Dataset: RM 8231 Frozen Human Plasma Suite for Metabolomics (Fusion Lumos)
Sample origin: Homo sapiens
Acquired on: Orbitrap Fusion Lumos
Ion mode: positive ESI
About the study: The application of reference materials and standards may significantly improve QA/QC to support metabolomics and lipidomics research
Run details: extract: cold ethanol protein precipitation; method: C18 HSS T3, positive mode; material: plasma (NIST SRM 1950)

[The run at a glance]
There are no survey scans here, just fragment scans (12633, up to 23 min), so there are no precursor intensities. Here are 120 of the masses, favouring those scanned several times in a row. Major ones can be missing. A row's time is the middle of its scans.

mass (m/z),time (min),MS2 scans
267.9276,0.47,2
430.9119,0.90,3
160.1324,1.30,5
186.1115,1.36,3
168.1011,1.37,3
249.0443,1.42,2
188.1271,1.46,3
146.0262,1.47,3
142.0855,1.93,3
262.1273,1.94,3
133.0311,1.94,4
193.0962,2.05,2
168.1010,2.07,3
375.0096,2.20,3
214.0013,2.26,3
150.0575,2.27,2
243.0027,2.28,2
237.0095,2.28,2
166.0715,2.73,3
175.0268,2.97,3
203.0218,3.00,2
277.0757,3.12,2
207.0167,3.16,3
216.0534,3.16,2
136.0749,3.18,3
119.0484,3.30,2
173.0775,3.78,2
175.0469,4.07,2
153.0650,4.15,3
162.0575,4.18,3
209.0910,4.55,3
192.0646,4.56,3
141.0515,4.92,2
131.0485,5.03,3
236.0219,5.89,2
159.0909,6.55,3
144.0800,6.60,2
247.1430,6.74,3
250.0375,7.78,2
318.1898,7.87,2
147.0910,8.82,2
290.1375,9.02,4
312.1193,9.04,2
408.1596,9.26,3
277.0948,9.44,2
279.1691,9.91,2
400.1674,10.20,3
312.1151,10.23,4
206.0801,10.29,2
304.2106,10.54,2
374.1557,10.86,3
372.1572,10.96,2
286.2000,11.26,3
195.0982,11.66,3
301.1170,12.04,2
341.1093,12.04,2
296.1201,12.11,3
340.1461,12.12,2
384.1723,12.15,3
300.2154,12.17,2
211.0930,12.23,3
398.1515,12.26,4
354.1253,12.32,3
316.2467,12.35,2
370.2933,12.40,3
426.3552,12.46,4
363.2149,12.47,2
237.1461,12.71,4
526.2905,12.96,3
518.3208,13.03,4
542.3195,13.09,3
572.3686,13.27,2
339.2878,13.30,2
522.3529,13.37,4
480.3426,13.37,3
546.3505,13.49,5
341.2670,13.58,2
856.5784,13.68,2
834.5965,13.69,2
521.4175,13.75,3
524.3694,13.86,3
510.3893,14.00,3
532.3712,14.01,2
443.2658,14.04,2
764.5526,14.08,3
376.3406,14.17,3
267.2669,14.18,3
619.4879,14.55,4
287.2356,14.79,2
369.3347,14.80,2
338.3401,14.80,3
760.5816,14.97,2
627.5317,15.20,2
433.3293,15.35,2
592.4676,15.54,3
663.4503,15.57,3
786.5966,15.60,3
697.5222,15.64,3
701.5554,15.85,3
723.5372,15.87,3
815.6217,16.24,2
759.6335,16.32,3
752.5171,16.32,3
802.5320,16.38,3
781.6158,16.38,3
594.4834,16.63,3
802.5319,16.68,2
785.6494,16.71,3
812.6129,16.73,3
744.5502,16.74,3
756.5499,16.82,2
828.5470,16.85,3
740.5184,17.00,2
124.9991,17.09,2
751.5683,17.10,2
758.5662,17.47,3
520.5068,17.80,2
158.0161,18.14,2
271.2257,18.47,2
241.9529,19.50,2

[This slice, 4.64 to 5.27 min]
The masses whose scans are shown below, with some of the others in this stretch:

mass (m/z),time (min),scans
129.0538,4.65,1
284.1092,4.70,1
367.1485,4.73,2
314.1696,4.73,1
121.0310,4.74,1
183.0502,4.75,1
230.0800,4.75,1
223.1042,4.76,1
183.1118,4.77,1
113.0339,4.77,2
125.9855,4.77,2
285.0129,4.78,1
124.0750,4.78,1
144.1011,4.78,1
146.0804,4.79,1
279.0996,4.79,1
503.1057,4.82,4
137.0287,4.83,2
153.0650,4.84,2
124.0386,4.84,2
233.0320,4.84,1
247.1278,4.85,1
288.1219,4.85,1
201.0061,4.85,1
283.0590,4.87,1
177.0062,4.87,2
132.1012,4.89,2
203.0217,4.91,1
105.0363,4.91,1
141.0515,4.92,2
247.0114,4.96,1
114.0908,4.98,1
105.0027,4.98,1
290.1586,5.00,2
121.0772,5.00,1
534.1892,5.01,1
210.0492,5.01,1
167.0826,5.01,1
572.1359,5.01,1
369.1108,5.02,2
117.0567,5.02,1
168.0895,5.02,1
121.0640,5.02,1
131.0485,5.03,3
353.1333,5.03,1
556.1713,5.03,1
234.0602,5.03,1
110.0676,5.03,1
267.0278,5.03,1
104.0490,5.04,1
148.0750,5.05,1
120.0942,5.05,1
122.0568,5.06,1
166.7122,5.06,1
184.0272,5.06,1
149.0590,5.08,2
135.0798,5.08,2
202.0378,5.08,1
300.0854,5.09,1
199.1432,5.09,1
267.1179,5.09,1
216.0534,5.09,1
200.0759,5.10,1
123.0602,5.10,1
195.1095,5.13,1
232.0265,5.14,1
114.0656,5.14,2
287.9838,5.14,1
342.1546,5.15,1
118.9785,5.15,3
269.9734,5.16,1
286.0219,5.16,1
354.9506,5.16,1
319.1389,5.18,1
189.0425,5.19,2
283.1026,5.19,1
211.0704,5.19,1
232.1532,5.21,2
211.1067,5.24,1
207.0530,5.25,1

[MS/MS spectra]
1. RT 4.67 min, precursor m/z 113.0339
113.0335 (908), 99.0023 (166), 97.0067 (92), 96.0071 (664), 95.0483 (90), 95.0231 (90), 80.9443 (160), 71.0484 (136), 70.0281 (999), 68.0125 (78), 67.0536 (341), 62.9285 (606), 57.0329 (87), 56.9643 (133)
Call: [M+H]+ of C4H4N2O2, probably Uracil, O=c1cc[nH]c(=O)[nH]1. Estimated probability 0.72. Likely class: Diazines. This scan alone may not settle the call.
Assigned peaks:
- 57.0329: C3H5O+ (CN2O lost)
- 68.0125: C3H2NO+ (CH3NO lost)
- 70.0281: C3H4NO+ (HNCO lost)
- 95.0231: C4H3N2O+ (H2O lost)
- 96.0071: C4H2NO2+ (NH3 lost)
- 113.0335: C4H5N2O2+ (precursor)
Possible structures for C4H4N2O2 [M+H]+ (probability):
- Uracil, O=c1cc[nH]c(=O)[nH]1: 0.72
- not listed: 0.28

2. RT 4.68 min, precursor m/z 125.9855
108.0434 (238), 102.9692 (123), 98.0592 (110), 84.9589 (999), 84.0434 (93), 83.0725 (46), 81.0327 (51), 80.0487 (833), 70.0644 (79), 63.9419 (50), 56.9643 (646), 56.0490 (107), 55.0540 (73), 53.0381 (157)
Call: Formula: undetermined. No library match.

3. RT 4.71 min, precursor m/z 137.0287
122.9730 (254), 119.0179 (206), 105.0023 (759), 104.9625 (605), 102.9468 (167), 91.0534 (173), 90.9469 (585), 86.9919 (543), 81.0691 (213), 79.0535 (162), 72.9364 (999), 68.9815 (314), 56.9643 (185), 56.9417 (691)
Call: Mass differences fit H2O to 119.0179, CH4O to 105.0023. By mass alone: 91.0534 C7H7+. Often a marker: 91.0534 (benzyl or tropylium); isomers are possible. Formula: undetermined. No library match.

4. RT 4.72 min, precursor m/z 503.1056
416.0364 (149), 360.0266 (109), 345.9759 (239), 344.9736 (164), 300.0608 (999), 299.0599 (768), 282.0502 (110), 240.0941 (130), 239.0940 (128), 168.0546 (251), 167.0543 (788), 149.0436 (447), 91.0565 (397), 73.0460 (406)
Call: Reads as siloxane background ion. Estimated probability 0.95.

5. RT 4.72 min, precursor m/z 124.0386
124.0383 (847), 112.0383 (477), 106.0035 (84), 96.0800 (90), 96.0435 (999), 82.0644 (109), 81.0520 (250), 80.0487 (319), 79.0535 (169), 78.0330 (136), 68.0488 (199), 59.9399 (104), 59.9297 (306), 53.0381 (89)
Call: Ion C6H6NO2+, likely [M+H]+ of C6H5NO2; structure open. Estimated probability 0.70.
Assigned peaks:
- 53.0381: C4H5+ (C2HNO2 lost)
- 68.0488: C4H6N+ (C2O2 lost)
- 78.0330: C5H4N+ (CH2O2 lost)
- 80.0487: C5H6N+ (CO2 lost)
- 96.0435: C5H6NO+ (CO lost)
- 124.0383: C6H6NO2+ (precursor)
Possible structures for C6H5NO2 [M+H]+ (probability):
- nicotinic acid, O=C(O)c1cccnc1: 0.21
- 5-hydroxypyridine-2-carbaldehyde, O=Cc1ccc(O)cn1: 0.11
- not listed: 0.68

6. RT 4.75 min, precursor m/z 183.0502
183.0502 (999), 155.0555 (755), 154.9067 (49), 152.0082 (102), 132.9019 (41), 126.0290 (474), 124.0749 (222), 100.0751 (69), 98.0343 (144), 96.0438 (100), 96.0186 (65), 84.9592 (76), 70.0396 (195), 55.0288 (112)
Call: Tentative: 1-methyluric acid (C6H6N4O3, [M+H]+), Cn1c(=O)[nH]c2[nH]c(=O)[nH]c2c1=O, or a close isomer. (Imidazopyrimidines).
Assigned peaks:
- 55.0288: C2H3N2+
- 96.0186: C3H2N3O+ (C3H5NO2 lost)
- 98.0343: C3H4N3O+ (C3H3NO2 lost)
- 126.0290: C4H4N3O2+ (C2H3NO lost)
- 155.0555: C5H7N4O2+ (CO lost)
- 183.0502: C6H7N4O3+ (precursor)

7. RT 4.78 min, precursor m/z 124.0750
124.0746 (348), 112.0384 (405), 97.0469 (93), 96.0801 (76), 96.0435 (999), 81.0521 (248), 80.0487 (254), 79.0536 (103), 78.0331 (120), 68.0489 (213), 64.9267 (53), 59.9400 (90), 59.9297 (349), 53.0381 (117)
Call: The ion is C7H10NO+. Estimated probability 0.92.
Assigned peaks:
- 53.0381: C4H5+ (C3H5NO lost)
- 68.0489: C4H6N+ (C3H4O lost)
- 78.0331: C5H4N+ (C2H6O lost)
- 79.0536: C6H7+ (CH3NO lost)
- 80.0487: C5H6N+ (C2H4O lost)
- 96.0435: C5H6NO+ (C2H4 lost)
- 96.0801: C6H10N+ (CO lost)
- 124.0746: C7H10NO+ (precursor)

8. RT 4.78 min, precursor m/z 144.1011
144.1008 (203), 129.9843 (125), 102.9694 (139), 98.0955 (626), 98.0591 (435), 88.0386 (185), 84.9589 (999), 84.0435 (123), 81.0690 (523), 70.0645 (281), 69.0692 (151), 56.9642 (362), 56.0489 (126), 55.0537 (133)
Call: The ion is C7H14NO2+. Estimated probability 0.99.
Assigned peaks:
- 55.0537: C4H7+ (C3H7NO2 lost)
- 56.0489: C3H6N+ (C4H8O2 lost)
- 69.0692: C5H9+ (C2H5NO2 lost)
- 70.0645: C4H8N+ (C3H6O2 lost)
- 81.0690: C6H9+ (CH5NO2 lost)
- 84.0435: C4H6NO+ (C3H8O lost)
- 88.0386: C3H6NO2+ (C4H8 lost)
- 98.0591: C5H8NO+ (C2H6O lost)
- 98.0955: C6H12N+ (CH2O2 lost)
- 144.1008: C7H14NO2+ (precursor)

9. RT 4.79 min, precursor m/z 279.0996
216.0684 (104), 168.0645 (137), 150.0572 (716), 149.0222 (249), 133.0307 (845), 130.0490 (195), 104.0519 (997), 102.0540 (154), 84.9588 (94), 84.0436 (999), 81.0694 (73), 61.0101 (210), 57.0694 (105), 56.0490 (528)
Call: Level 2: gamma-Glutamylmethionine | C10H18N2O5S | [M+H]+ | CSCCC(N=C(O)CCC(N)C(=O)O)C(=O)O. Class: Organic acids and derivatives > Carboxylic acids and derivatives.
Assigned peaks:
- 56.0490: C3H6N+
- 61.0101: C2H5S+
- 84.0436: C4H6NO+
- 102.0540: C4H8NO2+
- 104.0519: C4H10NS+
- 130.0490: C5H8NO3+
- 133.0307: C5H9O2S+
- 149.0222: C8H5O3+
- 150.0572: C5H12NO2S+
- 168.0645: C8H10NO3+

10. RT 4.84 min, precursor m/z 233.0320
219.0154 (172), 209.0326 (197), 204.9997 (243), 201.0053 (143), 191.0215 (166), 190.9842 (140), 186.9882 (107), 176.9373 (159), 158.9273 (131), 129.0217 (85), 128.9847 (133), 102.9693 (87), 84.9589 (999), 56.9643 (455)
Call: Mass differences fit C2H4 to 204.9997, CH4O to 201.0053, C2H2O to 191.0215, C3H6 to 190.9842. Formula: undetermined. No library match.

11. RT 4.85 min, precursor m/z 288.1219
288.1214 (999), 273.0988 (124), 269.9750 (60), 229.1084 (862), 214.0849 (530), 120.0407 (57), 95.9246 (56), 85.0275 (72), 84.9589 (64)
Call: The ion is C16H18NO4+. Estimated probability 1.00.
Assigned peaks:
- 85.0275: C4H5O2+
- 214.0849: C13H12NO2+ (C3H6O2 lost)
- 229.1084: C14H15NO2+•
- 288.1214: C16H18NO4+ (precursor)

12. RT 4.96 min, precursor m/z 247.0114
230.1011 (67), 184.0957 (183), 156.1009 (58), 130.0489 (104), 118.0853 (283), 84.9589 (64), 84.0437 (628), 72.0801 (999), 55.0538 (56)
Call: By mass alone: 130.0489 C5H8NO3+, 84.0437 C4H6NO+, 55.0538 C4H7+. Often a marker: 84.0437 (glutamate or glutamine fragment); isomers are possible. Formula: undetermined. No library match.

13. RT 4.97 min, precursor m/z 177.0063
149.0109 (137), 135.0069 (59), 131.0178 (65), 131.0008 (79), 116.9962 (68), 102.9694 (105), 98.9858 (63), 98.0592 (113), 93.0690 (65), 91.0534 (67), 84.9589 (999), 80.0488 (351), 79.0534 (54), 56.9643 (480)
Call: Probably not a sample metabolite as such: calcium adduct ion, CaC4H9O5+. Estimated probability 0.90.

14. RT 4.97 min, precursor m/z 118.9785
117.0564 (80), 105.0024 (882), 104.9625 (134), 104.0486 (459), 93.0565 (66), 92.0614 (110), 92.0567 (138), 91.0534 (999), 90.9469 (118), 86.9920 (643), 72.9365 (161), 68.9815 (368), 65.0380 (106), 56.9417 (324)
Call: Probably not a sample metabolite as such: iron adduct ion, FeC2H7O2+. This scan alone may not settle the call. Estimated probability 0.95.

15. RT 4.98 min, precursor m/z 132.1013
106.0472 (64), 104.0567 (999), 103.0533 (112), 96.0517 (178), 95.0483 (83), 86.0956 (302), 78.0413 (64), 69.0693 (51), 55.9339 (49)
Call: The ion is C6H14NO2+. This scan alone may not settle the call. Much of the strong signal is not assigned to this ion.

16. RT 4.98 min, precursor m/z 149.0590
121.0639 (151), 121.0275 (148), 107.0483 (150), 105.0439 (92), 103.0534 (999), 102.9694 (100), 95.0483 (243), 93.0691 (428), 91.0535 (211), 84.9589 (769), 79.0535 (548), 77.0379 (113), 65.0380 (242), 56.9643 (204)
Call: Ion C9H9O2+, likely [M+H]+ of C9H8O2; structure open. Estimated probability 0.89.
Assigned peaks:
- 65.0380: C5H5+ (C4H4O2 lost)
- 77.0379: C6H5+ (C3H4O2 lost)
- 79.0535: C6H7+ (C3H2O2 lost)
- 91.0535: C7H7+ (C2H2O2 lost)
- 93.0691: C7H9+ (C2O2 lost)
- 95.0483: C6H7O+ (C3H2O lost)
- 103.0534: C8H7+ (CH2O2 lost)
- 107.0483: C7H7O+ (C2H2O lost)
- 121.0275: C7H5O2+ (C2H4 lost)
- 121.0639: C8H9O+ (CO lost)
Possible structures (probability):
- 3-Isochromanone, O=C1Cc2ccccc2CO1 as [M+H]+: 0.10
- 1,4a,5,5a-tetrahydrocyclopropa[f][2]benzofuran-3-one, O=C1OCC2=CC3CC3C=C12 as [M+H]+: 0.05
- 3-phenyloxetan-2-one, O=C1OCC1c1ccccc1 as [M+H]+: 0.05
- Tropic acid, O=C(O)C(CO)c1ccccc1 as [M+H-H2O]+: 0.04
- not listed: 0.76

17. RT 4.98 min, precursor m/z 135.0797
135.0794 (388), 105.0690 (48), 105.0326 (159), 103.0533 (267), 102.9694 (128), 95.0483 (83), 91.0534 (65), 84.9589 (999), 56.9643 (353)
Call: Ion C9H11O+, likely [M+H]+ of C9H10O; structure open. Much of the strong signal is not assigned to this ion.

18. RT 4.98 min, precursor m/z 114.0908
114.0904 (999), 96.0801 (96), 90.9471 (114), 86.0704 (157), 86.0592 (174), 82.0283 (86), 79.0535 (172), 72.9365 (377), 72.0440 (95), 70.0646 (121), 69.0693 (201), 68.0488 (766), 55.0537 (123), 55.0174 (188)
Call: Ion C6H12NO+, likely [M+H]+ of C6H11NO; structure open. Estimated probability 0.75.
Assigned peaks:
- 55.0174: C3H3O+ (C3H9N lost)
- 55.0537: C4H7+ (C2H5NO lost)
- 68.0488: C4H6N+ (C2H6O lost)
- 69.0693: C5H9+ (CH3NO lost)
- 70.0646: C4H8N+ (C2H4O lost)
- 72.0440: C3H6NO+ (C3H6 lost)
- 79.0535: C6H7+ (H2O + NH3 lost)
- 86.0592: C4H8NO+ (C2H4 lost)
- 96.0801: C6H10N+ (H2O lost)
- 114.0904: C6H12NO+ (precursor)
Possible structures (probability):
- Caprolactam, OC1=NCCCCC1 as [M+H]+: 0.45
- Aminocaproic acid, NCCCCCC(=O)O as [M+H-H2O]+: 0.04
- not listed: 0.51

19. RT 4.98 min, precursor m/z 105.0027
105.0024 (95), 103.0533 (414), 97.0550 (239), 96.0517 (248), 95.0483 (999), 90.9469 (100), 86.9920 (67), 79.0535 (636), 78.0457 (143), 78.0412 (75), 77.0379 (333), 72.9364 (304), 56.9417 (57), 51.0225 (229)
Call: Formula: undetermined. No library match.

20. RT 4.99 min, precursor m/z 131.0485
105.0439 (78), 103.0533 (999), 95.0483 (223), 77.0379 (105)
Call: The ion is C9H7O+. Estimated probability 1.00.
Assigned peaks:
- 77.0379: C6H5+ (C3H2O lost)
- 103.0533: C8H7+ (CO lost)

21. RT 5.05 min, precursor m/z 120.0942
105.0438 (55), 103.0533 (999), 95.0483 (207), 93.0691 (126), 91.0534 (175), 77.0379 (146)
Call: By mass alone: 93.0691 C7H9+, 91.0534 C7H7+, 77.0379 C6H5+. Often a marker: 91.0534 (benzyl or tropylium); isomers are possible. Formula: undetermined. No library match.

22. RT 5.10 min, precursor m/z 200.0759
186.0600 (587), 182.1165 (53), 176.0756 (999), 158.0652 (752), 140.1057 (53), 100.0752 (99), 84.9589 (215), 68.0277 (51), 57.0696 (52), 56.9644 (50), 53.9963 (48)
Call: Mass differences fit C2H2O to 158.0652. Formula: undetermined. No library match.

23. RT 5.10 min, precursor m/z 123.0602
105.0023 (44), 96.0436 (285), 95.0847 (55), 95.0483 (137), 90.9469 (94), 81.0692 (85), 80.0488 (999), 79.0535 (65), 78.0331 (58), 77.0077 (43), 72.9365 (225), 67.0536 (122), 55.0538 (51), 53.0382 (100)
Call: Formula: undetermined. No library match.

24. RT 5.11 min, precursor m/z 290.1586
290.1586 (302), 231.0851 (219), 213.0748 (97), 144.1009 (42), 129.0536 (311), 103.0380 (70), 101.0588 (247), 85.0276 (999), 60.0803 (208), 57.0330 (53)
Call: Tentatively the lipid CAR 6:1;O2 (C13H23NO6, [M+H]+). Estimated probability 0.76.
Assigned peaks:
- 57.0330: C3H5O+
- 60.0803: C3H10N+
- 85.0276: C4H5O2+
- 101.0588: C5H9O2+
- 103.0380: C4H7O3+
- 129.0536: C6H9O3+
- 144.1009: C7H14NO2+
- 213.0748: C10H13O5+
- 231.0851: C10H15O6+ (C3H9N lost)
- 290.1586: C13H24NO6+ (precursor)

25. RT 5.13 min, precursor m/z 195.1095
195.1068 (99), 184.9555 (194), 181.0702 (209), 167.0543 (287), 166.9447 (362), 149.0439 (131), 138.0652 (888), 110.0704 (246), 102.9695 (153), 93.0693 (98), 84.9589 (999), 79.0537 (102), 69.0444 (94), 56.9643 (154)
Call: By mass alone: 138.0652 C6H8N3O+, 69.0444 C3H5N2+. Formula: undetermined. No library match.

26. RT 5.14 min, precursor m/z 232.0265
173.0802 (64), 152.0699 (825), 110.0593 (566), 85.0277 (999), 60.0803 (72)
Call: [M+H]+ of C8H9NO5S, probably Paracetamol sulfate, CC(=O)Nc1ccc(OS(=O)(=O)O)cc1. Estimated probability 0.80. Likely class: Organic sulfuric acids and derivatives.
Assigned peaks:
- 85.0277: C4H5O2+
- 110.0593: C6H8NO+
- 152.0699: C8H10NO2+ (SO3 lost)
Possible structures for C8H9NO5S [M+H]+ (probability):
- Paracetamol sulfate, CC(=O)Nc1ccc(OS(=O)(=O)O)cc1: 0.80
- not listed: 0.20

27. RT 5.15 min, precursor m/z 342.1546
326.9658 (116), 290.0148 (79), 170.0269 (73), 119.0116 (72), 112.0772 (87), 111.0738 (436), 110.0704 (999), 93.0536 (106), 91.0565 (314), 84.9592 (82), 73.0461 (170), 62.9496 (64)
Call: The ion is C17H20N5O3+. Estimated probability 1.00. Likely class: Carboxylic acids and derivatives.
Assigned peaks:
- 93.0536: C3H9O3+
- 110.0704: C5H8N3+

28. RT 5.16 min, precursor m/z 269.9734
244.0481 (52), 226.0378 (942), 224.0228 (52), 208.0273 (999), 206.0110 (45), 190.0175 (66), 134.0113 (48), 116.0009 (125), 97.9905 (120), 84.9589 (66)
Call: Reads as metal adduct ion. Estimated probability 0.67.

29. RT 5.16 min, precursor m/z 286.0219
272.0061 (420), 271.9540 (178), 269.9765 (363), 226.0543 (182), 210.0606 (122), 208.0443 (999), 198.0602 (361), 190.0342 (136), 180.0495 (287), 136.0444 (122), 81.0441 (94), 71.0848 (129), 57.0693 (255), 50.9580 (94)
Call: By mass alone: 81.0441 C4H5N2+, 71.0848 C5H11+, 57.0693 C4H9+. Formula: undetermined. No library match.

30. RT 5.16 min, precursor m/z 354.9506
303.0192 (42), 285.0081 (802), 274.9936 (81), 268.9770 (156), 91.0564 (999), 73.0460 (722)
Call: Reads as siloxane background ion. Estimated probability 0.95.

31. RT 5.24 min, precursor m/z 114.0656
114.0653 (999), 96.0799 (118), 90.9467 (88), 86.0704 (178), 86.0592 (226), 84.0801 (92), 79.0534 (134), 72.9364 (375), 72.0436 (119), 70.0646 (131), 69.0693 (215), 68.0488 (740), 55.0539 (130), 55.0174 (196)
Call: Ion C4H8N3O+, likely [M+H]+ of C4H7N3O; structure open.

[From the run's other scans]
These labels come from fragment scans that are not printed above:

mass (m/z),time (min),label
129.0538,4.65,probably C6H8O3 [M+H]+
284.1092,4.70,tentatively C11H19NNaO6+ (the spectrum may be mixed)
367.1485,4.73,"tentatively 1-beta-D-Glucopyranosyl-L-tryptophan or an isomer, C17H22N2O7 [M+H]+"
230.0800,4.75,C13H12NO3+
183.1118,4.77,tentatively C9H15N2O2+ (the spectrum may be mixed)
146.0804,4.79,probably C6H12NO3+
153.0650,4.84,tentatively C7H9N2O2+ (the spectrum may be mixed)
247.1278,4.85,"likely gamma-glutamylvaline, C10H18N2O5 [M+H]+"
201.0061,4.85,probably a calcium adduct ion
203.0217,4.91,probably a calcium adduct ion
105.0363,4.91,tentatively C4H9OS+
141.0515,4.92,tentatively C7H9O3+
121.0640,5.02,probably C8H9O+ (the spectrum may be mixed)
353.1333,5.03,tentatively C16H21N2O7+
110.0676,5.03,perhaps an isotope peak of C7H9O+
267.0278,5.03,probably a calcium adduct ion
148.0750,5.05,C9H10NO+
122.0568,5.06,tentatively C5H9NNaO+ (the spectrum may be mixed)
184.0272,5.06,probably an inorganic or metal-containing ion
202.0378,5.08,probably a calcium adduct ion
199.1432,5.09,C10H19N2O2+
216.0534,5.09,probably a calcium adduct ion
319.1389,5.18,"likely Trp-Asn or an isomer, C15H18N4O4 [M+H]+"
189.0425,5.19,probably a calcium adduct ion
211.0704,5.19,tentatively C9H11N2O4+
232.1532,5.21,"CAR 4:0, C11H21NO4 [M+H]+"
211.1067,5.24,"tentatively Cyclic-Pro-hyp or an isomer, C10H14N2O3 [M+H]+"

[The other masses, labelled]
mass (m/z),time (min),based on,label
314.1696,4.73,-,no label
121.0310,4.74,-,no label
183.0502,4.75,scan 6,"tentatively 1-methyluric acid or an isomer, C6H6N4O3 [M+H]+"
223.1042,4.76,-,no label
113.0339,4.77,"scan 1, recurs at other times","likely Uracil, C4H4N2O2 [M+H]+ (perhaps background, or a peak's tail)"
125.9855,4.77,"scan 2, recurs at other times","no label (perhaps background, or a peak's tail)"
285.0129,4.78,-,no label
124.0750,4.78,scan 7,C7H10NO+
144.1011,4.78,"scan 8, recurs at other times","C7H14NO2+ (perhaps background, or a peak's tail)"
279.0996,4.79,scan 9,"putatively gamma-Glutamylmethionine, C10H18N2O5S [M+H]+"
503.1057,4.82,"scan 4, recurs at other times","probably a siloxane background ion (perhaps background, or a peak's tail)"
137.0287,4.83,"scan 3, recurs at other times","no label (perhaps background, or a peak's tail)"
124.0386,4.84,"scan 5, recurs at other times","probably C6H5NO2 [M+H]+ (perhaps background, or a peak's tail)"
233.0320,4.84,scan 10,no label
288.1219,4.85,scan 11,C16H18NO4+
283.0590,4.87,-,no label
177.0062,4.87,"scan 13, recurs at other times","probably a calcium adduct ion (perhaps background, or a peak's tail)"
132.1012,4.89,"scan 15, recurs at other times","probably C6H14NO2+ (the spectrum may be mixed) (perhaps background, or a peak's tail)"
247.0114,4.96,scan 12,no label
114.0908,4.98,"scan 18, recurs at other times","probably C6H11NO [M+H]+ (perhaps background, or a peak's tail)"
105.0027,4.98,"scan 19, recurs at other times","no label (perhaps background, or a peak's tail)"
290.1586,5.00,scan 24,"tentatively CAR 6:1;O2, C13H23NO6 [M+H]+"
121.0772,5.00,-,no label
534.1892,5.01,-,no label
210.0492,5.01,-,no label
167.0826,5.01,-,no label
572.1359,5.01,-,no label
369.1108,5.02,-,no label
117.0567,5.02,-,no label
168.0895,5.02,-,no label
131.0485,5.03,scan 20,C9H7O+
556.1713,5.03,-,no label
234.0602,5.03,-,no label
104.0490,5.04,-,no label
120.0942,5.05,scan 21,no label
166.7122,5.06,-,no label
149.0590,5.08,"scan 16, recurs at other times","probably C9H8O2 [M+H]+ (perhaps background, or a peak's tail)"
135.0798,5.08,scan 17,probably C9H10O [M+H]+ (the spectrum may be mixed)
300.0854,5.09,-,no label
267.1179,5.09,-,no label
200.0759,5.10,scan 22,no label
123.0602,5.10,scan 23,no label
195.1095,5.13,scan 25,no label
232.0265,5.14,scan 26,"likely Paracetamol sulfate, C8H9NO5S [M+H]+"
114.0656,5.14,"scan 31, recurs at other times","probably C4H7N3O [M+H]+ (perhaps background, or a peak's tail)"
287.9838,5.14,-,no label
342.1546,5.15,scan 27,C17H20N5O3+
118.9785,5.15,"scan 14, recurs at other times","probably an iron adduct ion (perhaps background, or a peak's tail)"
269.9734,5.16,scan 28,probably a metal adduct ion
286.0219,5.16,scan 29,no label
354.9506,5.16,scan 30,probably a siloxane background ion
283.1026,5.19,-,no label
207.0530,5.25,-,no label